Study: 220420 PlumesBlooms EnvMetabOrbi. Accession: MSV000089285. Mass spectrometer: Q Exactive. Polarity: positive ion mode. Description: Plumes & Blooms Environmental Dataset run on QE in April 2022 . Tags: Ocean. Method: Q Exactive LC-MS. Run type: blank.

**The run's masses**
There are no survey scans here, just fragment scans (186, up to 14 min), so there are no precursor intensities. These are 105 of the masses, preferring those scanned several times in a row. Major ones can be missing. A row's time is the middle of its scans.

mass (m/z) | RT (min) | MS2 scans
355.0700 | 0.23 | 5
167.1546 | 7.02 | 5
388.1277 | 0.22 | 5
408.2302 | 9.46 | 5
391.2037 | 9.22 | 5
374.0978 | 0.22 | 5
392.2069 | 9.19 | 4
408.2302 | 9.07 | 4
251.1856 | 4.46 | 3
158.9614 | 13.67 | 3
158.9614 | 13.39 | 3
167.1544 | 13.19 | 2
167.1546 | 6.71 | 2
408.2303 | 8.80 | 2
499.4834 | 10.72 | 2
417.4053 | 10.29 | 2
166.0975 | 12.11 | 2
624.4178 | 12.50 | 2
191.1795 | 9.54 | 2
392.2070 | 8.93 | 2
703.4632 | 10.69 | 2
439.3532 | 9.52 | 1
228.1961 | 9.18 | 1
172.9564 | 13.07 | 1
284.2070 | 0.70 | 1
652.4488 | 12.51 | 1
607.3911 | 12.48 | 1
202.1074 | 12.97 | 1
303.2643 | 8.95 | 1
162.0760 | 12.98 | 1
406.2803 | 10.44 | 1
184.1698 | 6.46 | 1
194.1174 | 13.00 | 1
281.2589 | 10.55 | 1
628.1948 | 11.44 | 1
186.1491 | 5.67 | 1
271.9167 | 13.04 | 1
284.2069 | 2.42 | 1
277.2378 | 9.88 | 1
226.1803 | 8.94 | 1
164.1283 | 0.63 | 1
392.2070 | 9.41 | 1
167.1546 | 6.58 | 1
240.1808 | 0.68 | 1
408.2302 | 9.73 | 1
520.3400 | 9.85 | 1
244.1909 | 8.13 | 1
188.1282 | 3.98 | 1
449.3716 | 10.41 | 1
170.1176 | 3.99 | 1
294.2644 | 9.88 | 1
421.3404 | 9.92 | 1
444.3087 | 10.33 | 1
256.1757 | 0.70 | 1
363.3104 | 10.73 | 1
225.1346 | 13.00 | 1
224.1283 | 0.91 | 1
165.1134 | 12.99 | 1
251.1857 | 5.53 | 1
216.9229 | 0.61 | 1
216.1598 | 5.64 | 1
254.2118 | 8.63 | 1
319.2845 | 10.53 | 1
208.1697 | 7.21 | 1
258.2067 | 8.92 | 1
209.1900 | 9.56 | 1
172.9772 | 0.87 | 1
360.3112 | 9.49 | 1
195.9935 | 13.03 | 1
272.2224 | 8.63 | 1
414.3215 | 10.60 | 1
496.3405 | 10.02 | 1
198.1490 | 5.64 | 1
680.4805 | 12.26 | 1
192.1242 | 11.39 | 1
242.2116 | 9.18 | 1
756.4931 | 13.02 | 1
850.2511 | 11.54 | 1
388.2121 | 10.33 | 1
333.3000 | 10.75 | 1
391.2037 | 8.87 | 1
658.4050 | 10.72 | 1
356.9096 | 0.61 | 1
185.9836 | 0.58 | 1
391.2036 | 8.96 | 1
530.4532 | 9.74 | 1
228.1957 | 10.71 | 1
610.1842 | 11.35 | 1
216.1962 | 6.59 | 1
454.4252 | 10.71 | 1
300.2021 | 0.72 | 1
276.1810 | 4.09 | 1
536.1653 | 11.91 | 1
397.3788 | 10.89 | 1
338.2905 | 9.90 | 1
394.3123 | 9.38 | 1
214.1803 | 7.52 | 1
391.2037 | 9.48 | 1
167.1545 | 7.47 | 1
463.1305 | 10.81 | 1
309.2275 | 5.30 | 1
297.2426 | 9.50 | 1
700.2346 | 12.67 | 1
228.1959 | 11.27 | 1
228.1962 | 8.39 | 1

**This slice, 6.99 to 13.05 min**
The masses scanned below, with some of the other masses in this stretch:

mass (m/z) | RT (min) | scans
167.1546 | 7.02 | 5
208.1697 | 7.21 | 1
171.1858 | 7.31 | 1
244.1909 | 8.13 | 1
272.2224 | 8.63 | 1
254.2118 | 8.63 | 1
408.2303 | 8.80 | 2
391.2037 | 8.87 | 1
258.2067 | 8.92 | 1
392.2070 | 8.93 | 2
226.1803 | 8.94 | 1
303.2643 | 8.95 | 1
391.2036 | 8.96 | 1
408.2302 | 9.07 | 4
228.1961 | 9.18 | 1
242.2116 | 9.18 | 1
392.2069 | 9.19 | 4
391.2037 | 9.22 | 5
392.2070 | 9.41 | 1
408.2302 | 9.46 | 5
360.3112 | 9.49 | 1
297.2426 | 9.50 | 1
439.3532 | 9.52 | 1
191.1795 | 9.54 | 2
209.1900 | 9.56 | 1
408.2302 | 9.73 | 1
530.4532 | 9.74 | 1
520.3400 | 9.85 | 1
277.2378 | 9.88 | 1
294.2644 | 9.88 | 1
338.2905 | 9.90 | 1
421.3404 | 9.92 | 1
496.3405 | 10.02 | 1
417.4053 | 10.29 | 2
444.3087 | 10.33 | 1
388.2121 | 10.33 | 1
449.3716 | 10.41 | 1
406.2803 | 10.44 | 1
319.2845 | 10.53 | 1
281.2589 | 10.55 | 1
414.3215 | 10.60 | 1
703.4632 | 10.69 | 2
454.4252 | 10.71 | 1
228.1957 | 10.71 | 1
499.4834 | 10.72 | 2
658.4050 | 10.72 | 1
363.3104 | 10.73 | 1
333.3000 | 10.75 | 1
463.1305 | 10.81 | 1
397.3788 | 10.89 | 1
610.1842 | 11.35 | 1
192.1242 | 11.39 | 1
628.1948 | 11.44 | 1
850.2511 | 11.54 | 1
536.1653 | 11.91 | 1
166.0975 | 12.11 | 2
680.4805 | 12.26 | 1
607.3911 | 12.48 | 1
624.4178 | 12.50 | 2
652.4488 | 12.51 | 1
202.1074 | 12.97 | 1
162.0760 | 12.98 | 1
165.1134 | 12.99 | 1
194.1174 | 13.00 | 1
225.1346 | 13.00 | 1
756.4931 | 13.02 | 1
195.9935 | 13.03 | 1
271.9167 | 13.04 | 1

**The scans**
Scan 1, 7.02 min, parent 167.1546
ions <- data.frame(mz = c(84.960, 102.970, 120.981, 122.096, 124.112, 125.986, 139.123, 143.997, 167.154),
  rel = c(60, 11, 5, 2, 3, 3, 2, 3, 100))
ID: Tentative composition C10H19N2+. The call may need more than this one scan.

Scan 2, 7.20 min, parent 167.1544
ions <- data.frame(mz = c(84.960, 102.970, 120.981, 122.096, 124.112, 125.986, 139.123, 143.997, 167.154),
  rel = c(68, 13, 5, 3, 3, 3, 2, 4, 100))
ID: Tentative composition C10H19N2+. The call may need more than this one scan.

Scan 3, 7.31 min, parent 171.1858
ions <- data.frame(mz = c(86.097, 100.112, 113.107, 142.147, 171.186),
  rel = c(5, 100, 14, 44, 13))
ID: Likely formula C10H22N2 ([M+H]+, ion C10H23N2+).
Possible structures for C10H22N2 [M+H]+ (probability): N,N,N',N'-tetraethylethene-1,2-diamine, CCN(C=CN(CC)CC)CC, p=0.17; something else, p=0.83
Peak assignments: 86.097 C5H12N+ loss of C5H11N; 100.112 C6H14N+ loss of C4H9N; 113.107 C6H13N2+ loss of C4H10; 171.186 C10H23N2+ precursor

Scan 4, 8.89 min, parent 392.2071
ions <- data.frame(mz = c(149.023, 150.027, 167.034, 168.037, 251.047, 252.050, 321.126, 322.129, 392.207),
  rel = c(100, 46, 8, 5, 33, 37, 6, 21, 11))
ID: The ion is C22H32O4P+. The selected precursor is its M+1 isotope peak.

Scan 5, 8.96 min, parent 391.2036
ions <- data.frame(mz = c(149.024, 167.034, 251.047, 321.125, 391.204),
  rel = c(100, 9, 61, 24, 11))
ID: The ion is C22H32O4P+.

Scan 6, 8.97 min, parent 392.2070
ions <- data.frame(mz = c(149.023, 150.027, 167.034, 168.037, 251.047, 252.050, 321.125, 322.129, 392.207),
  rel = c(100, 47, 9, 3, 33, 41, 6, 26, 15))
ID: The ion is C21H30NO6+. This scan alone may not settle the call.
Peak assignments: 149.023 C8H5O3+; 167.034 C8H7O4+; 252.050 C11H10NO6+; 322.129 C16H20NO6+ loss of C5H10; 392.207 C21H30NO6+ precursor

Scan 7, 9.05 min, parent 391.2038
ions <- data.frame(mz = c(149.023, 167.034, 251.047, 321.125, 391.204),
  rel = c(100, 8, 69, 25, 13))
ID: The ion is C22H32O4P+.

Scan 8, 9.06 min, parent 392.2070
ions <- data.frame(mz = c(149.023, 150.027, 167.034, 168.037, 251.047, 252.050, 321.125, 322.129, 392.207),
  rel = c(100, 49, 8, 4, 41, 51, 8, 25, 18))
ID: The ion is C21H30NO6+. This scan alone may not settle the call.
Peak assignments: 149.023 C8H5O3+; 167.034 C8H7O4+; 252.050 C11H10NO6+; 322.129 C16H20NO6+ loss of C5H10; 392.207 C21H30NO6+ precursor

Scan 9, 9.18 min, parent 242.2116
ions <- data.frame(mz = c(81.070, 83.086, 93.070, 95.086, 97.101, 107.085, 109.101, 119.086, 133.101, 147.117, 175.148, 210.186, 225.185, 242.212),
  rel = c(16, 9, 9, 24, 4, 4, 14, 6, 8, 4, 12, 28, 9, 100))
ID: The ion is C14H28NO2+.
Peak assignments: 81.070 C6H9+; 83.086 C6H11+; 93.070 C7H9+; 95.086 C7H11+; 97.101 C7H13+; 107.085 C8H11+; 109.101 C8H13+; 119.086 C9H11+; 133.101 C10H13+; 147.117 C11H15+; 175.148 C13H19+; 210.186 C13H24NO+ loss of CH4O; 225.185 C14H25O2+ loss of NH3; 242.212 C14H28NO2+ precursor

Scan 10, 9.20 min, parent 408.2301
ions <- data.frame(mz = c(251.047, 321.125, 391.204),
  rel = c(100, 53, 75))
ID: Likely formula C22H31O4P ([M+NH4]+, ion C22H35NO4P+). Likely class: Organic phosphoric acids and derivatives.
Peak assignments: 251.047 C12H12O4P+; 321.125 C17H22O4P+ loss of C5H13N; 391.204 C22H32O4P+ loss of NH3

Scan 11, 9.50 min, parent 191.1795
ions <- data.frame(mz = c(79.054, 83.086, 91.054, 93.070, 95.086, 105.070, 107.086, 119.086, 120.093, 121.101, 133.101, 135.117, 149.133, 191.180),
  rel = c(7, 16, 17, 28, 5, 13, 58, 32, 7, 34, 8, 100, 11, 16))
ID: The ion is C14H23+.
Peak assignments: 79.054 C6H7+; 83.086 C6H11+; 91.054 C7H7+; 93.070 C7H9+ loss of C7H14; 95.086 C7H11+ loss of C7H12; 105.070 C8H9+ loss of C6H14; 107.086 C8H11+ loss of C6H12; 119.086 C9H11+ loss of C5H12; 121.101 C9H13+ loss of C5H10; 133.101 C10H13+ loss of C4H10; 135.117 C10H15+ loss of C4H8; 149.133 C11H17+ loss of C3H6; 191.180 C14H23+ precursor

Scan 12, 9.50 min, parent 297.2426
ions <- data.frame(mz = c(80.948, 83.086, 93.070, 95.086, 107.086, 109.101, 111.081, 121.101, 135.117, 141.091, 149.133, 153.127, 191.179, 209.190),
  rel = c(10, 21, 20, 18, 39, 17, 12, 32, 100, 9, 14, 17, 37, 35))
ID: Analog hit: FA 14:1 methyl ester | [M+H]+ | delta +56.0262 | +C3H4O. So [M+H]+ of C18H32O3. Treat the relationship as a lead only.
Peak assignments: 83.086 C6H11+; 93.070 C7H9+; 95.086 C7H11+; 107.086 C8H11+; 109.101 C8H13+; 111.081 C7H11O+; 121.101 C9H13+; 135.117 C10H15+; 149.133 C11H17+; 153.127 C10H17O+; 191.179 C14H23+; 209.190 C14H25O+ loss of C4H8O2

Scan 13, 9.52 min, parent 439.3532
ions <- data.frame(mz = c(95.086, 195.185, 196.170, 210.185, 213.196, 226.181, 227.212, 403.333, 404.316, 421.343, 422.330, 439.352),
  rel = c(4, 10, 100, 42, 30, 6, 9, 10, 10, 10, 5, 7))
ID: The ion is C25H47N2O4+.
Peak assignments: 195.185 C12H23N2+; 196.170 C12H22NO+; 210.185 C13H24NO+; 213.196 C12H25N2O+; 226.181 C13H24NO2+; 227.212 C13H27N2O+; 403.333 C25H43N2O2+ loss of 2 H2O; 404.316 C25H42NO3+ loss of H2O + NH3; 421.343 C25H45N2O3+ loss of H2O; 439.352 C25H47N2O4+ precursor

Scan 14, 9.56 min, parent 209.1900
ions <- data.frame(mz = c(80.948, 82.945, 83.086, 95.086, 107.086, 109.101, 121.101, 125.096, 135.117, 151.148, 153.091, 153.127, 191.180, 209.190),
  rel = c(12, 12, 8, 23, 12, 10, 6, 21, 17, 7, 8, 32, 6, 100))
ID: The ion is C14H25O+. Likely class: Organooxygen compounds.
Peak assignments: 83.086 C6H11+; 95.086 C7H11+; 107.086 C8H11+; 109.101 C8H13+; 121.101 C9H13+ loss of C5H12O; 125.096 C8H13O+ loss of C6H12; 135.117 C10H15+ loss of C4H10O; 151.148 C11H19+ loss of C3H6O; 153.127 C10H17O+ loss of C4H8; 191.180 C14H23+ loss of H2O; 209.190 C14H25O+ precursor

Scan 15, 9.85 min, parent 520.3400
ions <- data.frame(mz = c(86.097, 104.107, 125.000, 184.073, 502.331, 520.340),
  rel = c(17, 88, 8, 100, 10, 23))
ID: lysophosphatidylcholine; LPC 18:2; C26H50NO7P; [M+H]+.
Peak assignments: 86.097 C5H12N+; 104.107 C5H14NO+; 125.000 C2H6O4P+; 184.073 C5H15NO4P+; 502.331 C26H49NO6P+ loss of H2O; 520.340 C26H51NO7P+ precursor

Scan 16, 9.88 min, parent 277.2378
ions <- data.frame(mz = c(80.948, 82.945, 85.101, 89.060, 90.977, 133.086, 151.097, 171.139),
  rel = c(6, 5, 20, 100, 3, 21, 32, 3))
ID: Likely 2-[2-(2-nonoxyethoxy)ethoxy]ethanol, CCCCCCCCCOCCOCCOCCO (C15H32O4, [M+H]+).
Possible structures for C15H32O4 [M+H]+ (probability): 2-[2-(2-nonoxyethoxy)ethoxy]ethanol, CCCCCCCCCOCCOCCOCCO, p=0.73; 2-[2-[2-(2-methyloctoxy)ethoxy]ethoxy]ethanol, CCCCCCC(C)COCCOCCOCCO, p=0.03; something else, p=0.24
Peak assignments: 85.101 C6H13+ (piece *CCCCCC); 151.097 C6H15O4+ (piece *OCCOCCOCCO)

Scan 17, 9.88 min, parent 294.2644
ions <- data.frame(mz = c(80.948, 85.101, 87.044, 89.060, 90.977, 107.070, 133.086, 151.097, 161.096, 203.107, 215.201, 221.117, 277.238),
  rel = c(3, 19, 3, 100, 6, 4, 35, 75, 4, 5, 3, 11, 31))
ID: Appears at about the same time as scan 16, and the two masses fit one molecule, C15H32O4, as [M+H]+ there and [M+NH4]+ here. So this ion is probably C15H36NO4+.
Possible structures for C15H32O4 [M+NH4]+ (probability): 2-[2-(2-nonoxyethoxy)ethoxy]ethanol, CCCCCCCCCOCCOCCOCCO, p=0.45; 2-[2-[2-(7-methyloctoxy)ethoxy]ethoxy]ethanol, CC(C)CCCCCCOCCOCCOCCO, p=0.04; something else, p=0.51
Peak assignments: 85.101 C6H13+; 107.070 C4H11O3+; 151.097 C6H15O4+; 277.238 C15H33O4+ loss of NH3

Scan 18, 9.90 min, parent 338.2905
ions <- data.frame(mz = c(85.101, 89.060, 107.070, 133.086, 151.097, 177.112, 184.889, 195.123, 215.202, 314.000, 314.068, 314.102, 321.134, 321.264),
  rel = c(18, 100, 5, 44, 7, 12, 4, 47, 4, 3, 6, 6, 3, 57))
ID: Likely formula C17H36O5 ([M+NH4]+, ion C17H40NO5+).
Possible structures for C17H36O5 [M+NH4]+ (probability): 2-[2-[2-(2-nonoxyethoxy)ethoxy]ethoxy]ethanol, CCCCCCCCCOCCOCCOCCOCCO, p=0.34; 2-[2-[2-[2-(7-methyloctoxy)ethoxy]ethoxy]ethoxy]ethanol, CC(C)CCCCCCOCCOCCOCCOCCO, p=0.06; something else, p=0.60
Peak assignments: 85.101 C6H13+; 107.070 C4H11O3+; 151.097 C6H15O4+; 195.123 C8H19O5+; 321.264 C17H37O5+ loss of NH3

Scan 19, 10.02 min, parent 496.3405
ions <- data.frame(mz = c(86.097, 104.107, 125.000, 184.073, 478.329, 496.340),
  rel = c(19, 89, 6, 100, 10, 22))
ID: Lipid: LPC 16:0 (C24H50NO7P, [M+H]+). The spectrum gives chain length, not branching or attachment site.
Peak assignments: 86.097 C5H12N+; 104.107 C5H14NO+; 125.000 C2H6O4P+; 184.073 C5H15NO4P+; 478.329 C24H49NO6P+ loss of H2O; 496.340 C24H51NO7P+ precursor

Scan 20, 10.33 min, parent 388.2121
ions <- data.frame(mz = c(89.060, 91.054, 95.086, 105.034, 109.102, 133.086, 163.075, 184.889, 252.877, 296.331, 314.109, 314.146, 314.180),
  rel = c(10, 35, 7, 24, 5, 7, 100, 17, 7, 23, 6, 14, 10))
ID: The ion is C22H30NO5+.
Peak assignments: 91.054 C7H7+; 95.086 C7H11+; 105.034 C7H5O+; 109.102 C8H13+; 163.075 C10H11O2+

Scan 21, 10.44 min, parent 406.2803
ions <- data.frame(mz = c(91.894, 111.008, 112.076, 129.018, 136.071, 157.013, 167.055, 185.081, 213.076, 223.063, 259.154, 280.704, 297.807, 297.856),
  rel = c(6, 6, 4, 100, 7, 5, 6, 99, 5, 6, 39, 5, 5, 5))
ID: Likely formula C20H36O7 ([M+NH4]+, ion C20H40NO7+).
Possible structures for C20H36O7 [M+NH4]+ (probability): CCCCCCOC(=O)C(O)(CC(=O)OCCCC)CC(=O)OCCCC, p=0.28; CCCCCCOC(=O)CC(O)(CC(=O)OCCCC)C(=O)OCCCC (in silico), p=0.15; tributyl 2-ethoxypropane-1,2,3-tricarboxylate, CCCCOC(=O)CC(CC(=O)OCCCC)(OCC)C(=O)OCCCC, p=0.04; something else, p=0.53
Peak assignments: 111.008 C5H3O3+; 129.018 C5H5O4+; 157.013 C6H5O5+; 167.055 C5H11O6+; 185.081 C9H13O4+; 213.076 C10H13O5+; 259.154 C13H23O5+

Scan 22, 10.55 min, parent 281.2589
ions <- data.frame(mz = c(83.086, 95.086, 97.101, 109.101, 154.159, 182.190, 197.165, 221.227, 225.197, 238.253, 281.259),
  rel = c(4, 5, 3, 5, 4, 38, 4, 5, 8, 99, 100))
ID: The ion is C17H33N2O+.
Peak assignments: 83.086 C6H11+; 95.086 C7H11+; 109.101 C8H13+; 154.159 C10H20N+; 182.190 C12H24N+ loss of C5H9NO; 197.165 C11H21N2O+ loss of C6H12; 221.227 C16H29+ loss of CH4N2O; 225.197 C13H25N2O+ loss of C4H8; 238.253 C16H32N+ loss of HNCO; 281.259 C17H33N2O+ precursor

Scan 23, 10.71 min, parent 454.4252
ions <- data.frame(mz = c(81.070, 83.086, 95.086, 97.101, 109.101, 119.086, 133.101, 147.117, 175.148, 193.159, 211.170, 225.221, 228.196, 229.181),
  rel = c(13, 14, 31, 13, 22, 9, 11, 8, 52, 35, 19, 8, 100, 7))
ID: Tentative composition C28H56NO3+.
Peak assignments: 81.070 C6H9+; 83.086 C6H11+; 95.086 C7H11+; 97.101 C7H13+; 109.101 C8H13+; 119.086 C9H11+; 133.101 C10H13+; 147.117 C11H15+; 175.148 C13H19+; 193.159 C13H21O+; 211.170 C13H23O2+; 225.221 C15H29O+; 228.196 C13H26NO2+; 229.181 C13H25O3+

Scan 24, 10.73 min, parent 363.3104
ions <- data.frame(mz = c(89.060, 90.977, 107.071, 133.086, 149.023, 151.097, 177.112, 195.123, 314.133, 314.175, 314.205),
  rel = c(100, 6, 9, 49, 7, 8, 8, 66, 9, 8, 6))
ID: Likely formula C20H42O5 ([M+H]+, ion C20H43O5+). Likely class: Organooxygen compounds.
Peak assignments: 107.071 C4H11O3+; 151.097 C6H15O4+; 195.123 C8H19O5+

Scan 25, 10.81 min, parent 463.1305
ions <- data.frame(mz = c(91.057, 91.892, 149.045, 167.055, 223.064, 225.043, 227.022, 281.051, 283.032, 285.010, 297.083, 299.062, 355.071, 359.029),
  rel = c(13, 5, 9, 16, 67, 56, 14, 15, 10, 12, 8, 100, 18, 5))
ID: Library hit: CC1CN(c2ccc(OC(F)(F)F)cc2)CC(C)N1S(=O)(=O)c1cccc2c1CC(C(=O)O)C2; C23H25F3N2O5S; [M+H-2H2O]+.
Peak assignments: 91.057 C4H11S+; 297.083 C20H10FN2+; 299.062 C16H9F2N2O2+; 355.071 C19H13F2N2OS+

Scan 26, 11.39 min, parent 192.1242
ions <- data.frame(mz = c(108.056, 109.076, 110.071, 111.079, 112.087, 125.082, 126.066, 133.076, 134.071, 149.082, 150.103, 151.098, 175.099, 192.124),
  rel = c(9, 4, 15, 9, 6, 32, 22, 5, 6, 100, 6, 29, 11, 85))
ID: The ion is C9H14N5+.
Peak assignments: 108.056 C5H6N3+ loss of C4H8N2; 109.076 C6H9N2+ loss of C3H5N3; 110.071 C5H8N3+ loss of C4H6N2; 112.087 C5H10N3+ loss of C4H4N2; 125.082 C5H9N4+ loss of C4H5N; 133.076 C8H9N2+ loss of CH5N3; 134.071 C7H8N3+ loss of C2H6N2; 149.082 C7H9N4+ loss of C2H5N; 150.103 C8H12N3+ loss of CH2N2; 151.098 C7H11N4+ loss of C2H3N; 175.099 C9H11N4+ loss of NH3; 192.124 C9H14N5+ precursor

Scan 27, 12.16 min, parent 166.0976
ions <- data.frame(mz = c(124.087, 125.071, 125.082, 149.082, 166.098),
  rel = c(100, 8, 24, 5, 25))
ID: Likely formula C8H11N3O ([M+H]+, ion C8H12N3O+). Likely class: Organonitrogen compounds.
Possible structures for C8H11N3O [M+H]+ (probability): N-(2,5-dimethylpyrimidin-4-yl)acetamide, CC(=O)Nc1nc(C)ncc1C (in silico), p=0.08; N-(2,6-dimethylpyrimidin-4-yl)acetamide, CC(=O)Nc1cc(C)nc(C)n1 (in silico), p=0.06; N-(4,6-dimethylpyrimidin-2-yl)acetamide, CC(=O)Nc1nc(C)cc(C)n1, p=0.06; something else, p=0.80
Peak assignments: 124.087 C6H10N3+ loss of C2H2O; 125.071 C6H9N2O+ loss of C2H3N; 166.098 C8H12N3O+ precursor

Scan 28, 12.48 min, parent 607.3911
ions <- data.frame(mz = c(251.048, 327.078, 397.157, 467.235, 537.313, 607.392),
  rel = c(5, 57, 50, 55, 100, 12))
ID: Likely formula C38H55O4P ([M+H]+, ion C38H56O4P+).
Possible structures for C38H55O4P [M+H]+ (probability): CCC(C)(C)c1ccc(OP(=O)(Oc2ccccc2)Oc2ccc(C(C)(C)CC)cc2C(C)(C)CC)c(C(C)(C)CC)c1 (in silico), p=0.11; CCC(C)(C)c1ccc(OP(=O)(Oc2ccc(C(C)(C)CC)cc2)Oc2ccc(C(C)(C)CC)cc2C(C)(C)CC)cc1 (in silico), p=0.05; something else, p=0.84
Peak assignments: 251.048 C12H12O4P+; 327.078 C18H16O4P+; 397.157 C23H26O4P+; 467.235 C28H36O4P+; 537.313 C33H46O4P+ loss of C5H10; 607.392 C38H56O4P+ precursor

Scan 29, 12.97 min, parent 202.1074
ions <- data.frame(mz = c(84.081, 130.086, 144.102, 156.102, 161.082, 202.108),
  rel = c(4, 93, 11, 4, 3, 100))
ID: The ion is C9H16NO4+. Likely class: Carboxylic acids and derivatives.
Peak assignments: 84.081 C5H10N+; 130.086 C6H12NO2+ loss of C3H4O2; 144.102 C7H14NO2+ loss of C2H2O2; 156.102 C8H14NO2+ loss of CH2O2; 202.108 C9H16NO4+ precursor

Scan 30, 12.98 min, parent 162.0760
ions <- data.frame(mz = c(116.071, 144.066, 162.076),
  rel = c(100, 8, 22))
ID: Likely formula C6H11NO4 ([M+H]+, ion C6H12NO4+).
Peak assignments: 116.071 C5H10NO2+ loss of CH2O2; 144.066 C6H10NO3+ loss of H2O; 162.076 C6H12NO4+ precursor

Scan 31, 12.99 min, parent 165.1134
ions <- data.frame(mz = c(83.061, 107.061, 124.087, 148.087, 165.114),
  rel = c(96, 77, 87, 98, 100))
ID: The ion is C8H13N4+.
Peak assignments: 83.061 C4H7N2+ loss of C4H6N2; 107.061 C6H7N2+ loss of C2H6N2; 124.087 C6H10N3+ loss of C2H3N; 148.087 C8H10N3+ loss of NH3; 165.114 C8H13N4+ precursor

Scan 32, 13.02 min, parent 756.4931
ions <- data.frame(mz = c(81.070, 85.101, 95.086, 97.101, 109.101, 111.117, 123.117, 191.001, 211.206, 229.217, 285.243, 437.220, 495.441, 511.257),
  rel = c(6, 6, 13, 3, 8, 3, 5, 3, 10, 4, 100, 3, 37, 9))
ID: Fragments are those of a sulfoquinovosyldiacylglycerol. Mass fits SQDG 14:0_14:0, C37H70O12S, as [M+NH4]+.
Peak assignments: 81.070 C6H9+; 85.101 C6H13+; 95.086 C7H11+; 109.101 C8H13+; 123.117 C9H15+; 211.206 C14H27O+; 229.217 C14H29O2+; 285.243 C17H33O3+; 495.441 C31H59O4+; 511.257 C23H43O10S+

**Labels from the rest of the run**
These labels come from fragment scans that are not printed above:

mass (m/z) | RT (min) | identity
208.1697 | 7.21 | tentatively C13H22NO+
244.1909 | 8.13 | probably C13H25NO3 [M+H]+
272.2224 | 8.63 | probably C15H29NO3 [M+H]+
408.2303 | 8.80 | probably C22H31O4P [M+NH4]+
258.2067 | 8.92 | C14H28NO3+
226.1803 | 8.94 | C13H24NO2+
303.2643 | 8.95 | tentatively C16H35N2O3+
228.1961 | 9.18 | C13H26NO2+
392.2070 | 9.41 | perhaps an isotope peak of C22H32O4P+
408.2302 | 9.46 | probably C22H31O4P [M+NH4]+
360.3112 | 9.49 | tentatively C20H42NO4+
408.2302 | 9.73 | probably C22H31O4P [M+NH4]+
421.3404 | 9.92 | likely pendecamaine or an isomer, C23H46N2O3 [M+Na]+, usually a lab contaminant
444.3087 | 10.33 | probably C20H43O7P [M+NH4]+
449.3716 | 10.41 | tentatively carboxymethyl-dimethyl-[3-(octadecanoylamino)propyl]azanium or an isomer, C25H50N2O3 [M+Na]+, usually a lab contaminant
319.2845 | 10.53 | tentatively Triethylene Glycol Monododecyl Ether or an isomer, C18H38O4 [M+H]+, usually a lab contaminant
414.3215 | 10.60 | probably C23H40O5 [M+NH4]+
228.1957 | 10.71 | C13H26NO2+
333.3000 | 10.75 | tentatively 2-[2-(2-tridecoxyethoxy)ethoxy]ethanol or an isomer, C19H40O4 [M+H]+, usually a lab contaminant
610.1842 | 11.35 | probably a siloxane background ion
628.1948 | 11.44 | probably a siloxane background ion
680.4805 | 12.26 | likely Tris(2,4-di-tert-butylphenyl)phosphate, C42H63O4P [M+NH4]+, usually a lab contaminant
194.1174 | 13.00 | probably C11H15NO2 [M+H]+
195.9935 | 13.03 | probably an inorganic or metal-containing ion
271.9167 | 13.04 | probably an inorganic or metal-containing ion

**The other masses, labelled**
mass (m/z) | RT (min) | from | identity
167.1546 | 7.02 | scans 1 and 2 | tentatively C10H19N2+
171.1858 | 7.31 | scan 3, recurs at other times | probably C10H22N2 [M+H]+ (perhaps background, or a peak's tail)
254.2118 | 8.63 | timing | probably [M+H-H2O]+ of the molecule that gives 272.2224 (C15H29NO3)
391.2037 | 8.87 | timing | probably [M+H]+ of the molecule that gives 408.2303 (C22H31O4P)
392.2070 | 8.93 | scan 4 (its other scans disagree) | perhaps an isotope peak of C22H32O4P+
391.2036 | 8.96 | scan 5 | probably C22H32O4P+
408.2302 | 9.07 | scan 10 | probably C22H31O4P [M+NH4]+
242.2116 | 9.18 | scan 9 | C14H28NO2+
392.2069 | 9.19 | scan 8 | probably C21H30NO6+
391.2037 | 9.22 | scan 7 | probably C22H32O4P+
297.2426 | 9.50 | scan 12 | probably C18H32O3 [M+H]+
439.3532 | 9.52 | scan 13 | C25H47N2O4+
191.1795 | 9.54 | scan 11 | C14H23+
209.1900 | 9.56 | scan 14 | C14H25O+
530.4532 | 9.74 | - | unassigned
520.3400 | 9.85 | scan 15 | LPC 18:2, C26H50NO7P [M+H]+
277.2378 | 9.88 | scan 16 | likely 2-[2-(2-nonoxyethoxy)ethoxy]ethanol, C15H32O4 [M+H]+, usually a lab contaminant
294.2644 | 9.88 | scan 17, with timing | probably [M+NH4]+ of the molecule that gives 277.2378 (likely 2-[2-(2-nonoxyethoxy)ethoxy]ethanol), usually a lab contaminant
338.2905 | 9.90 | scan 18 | probably C17H36O5 [M+NH4]+
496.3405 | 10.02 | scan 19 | LPC 16:0, C24H50NO7P [M+H]+
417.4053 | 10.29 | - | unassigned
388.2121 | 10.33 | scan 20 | C22H30NO5+
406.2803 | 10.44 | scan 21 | probably C20H36O7 [M+NH4]+
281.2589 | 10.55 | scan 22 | C17H33N2O+
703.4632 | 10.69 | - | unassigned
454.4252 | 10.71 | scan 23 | tentatively C28H56NO3+
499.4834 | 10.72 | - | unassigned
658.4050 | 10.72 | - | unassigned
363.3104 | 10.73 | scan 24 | probably C20H42O5 [M+H]+
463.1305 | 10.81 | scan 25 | putatively CC1CN(c2ccc(OC(F)(F)F)cc2)CC(C)N1S(=O)(=O)c1cccc2c1CC(C(=O)O)C2, C23H25F3N2O5S [M+H-2H2O]+
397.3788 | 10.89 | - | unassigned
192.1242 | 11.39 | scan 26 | C9H14N5+
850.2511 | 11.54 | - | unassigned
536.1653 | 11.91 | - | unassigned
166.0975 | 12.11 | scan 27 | probably C8H11N3O [M+H]+
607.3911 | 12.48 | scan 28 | probably C38H55O4P [M+H]+
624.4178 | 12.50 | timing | probably [M+NH4]+ of the molecule that gives 607.3911 (C38H55O4P)
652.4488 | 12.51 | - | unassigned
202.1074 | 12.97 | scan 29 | C9H16NO4+
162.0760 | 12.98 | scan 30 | probably C6H11NO4 [M+H]+
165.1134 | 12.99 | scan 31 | C8H13N4+
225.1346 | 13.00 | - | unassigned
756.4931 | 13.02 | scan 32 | SQDG 14:0_14:0, C37H70O12S [M+NH4]+

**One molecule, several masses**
- At 8.63 min, 2 masses probably come from one molecule, C15H29NO3: 272.2224 [M+H]+ and 254.2118 [M+H-H2O]+.
- At 8.80 min, 2 masses probably come from one molecule, C22H31O4P: 408.2303 [M+NH4]+ and 391.2037 [M+H]+.
- At 9.88 min, 2 masses probably come from one molecule, likely 2-[2-(2-nonoxyethoxy)ethoxy]ethanol (C15H32O4), usually a lab contaminant: 277.2378 [M+H]+ and 294.2644 [M+NH4]+.
- At 12.48 min, 2 masses probably come from one molecule, C38H55O4P: 607.3911 [M+H]+ and 624.4178 [M+NH4]+.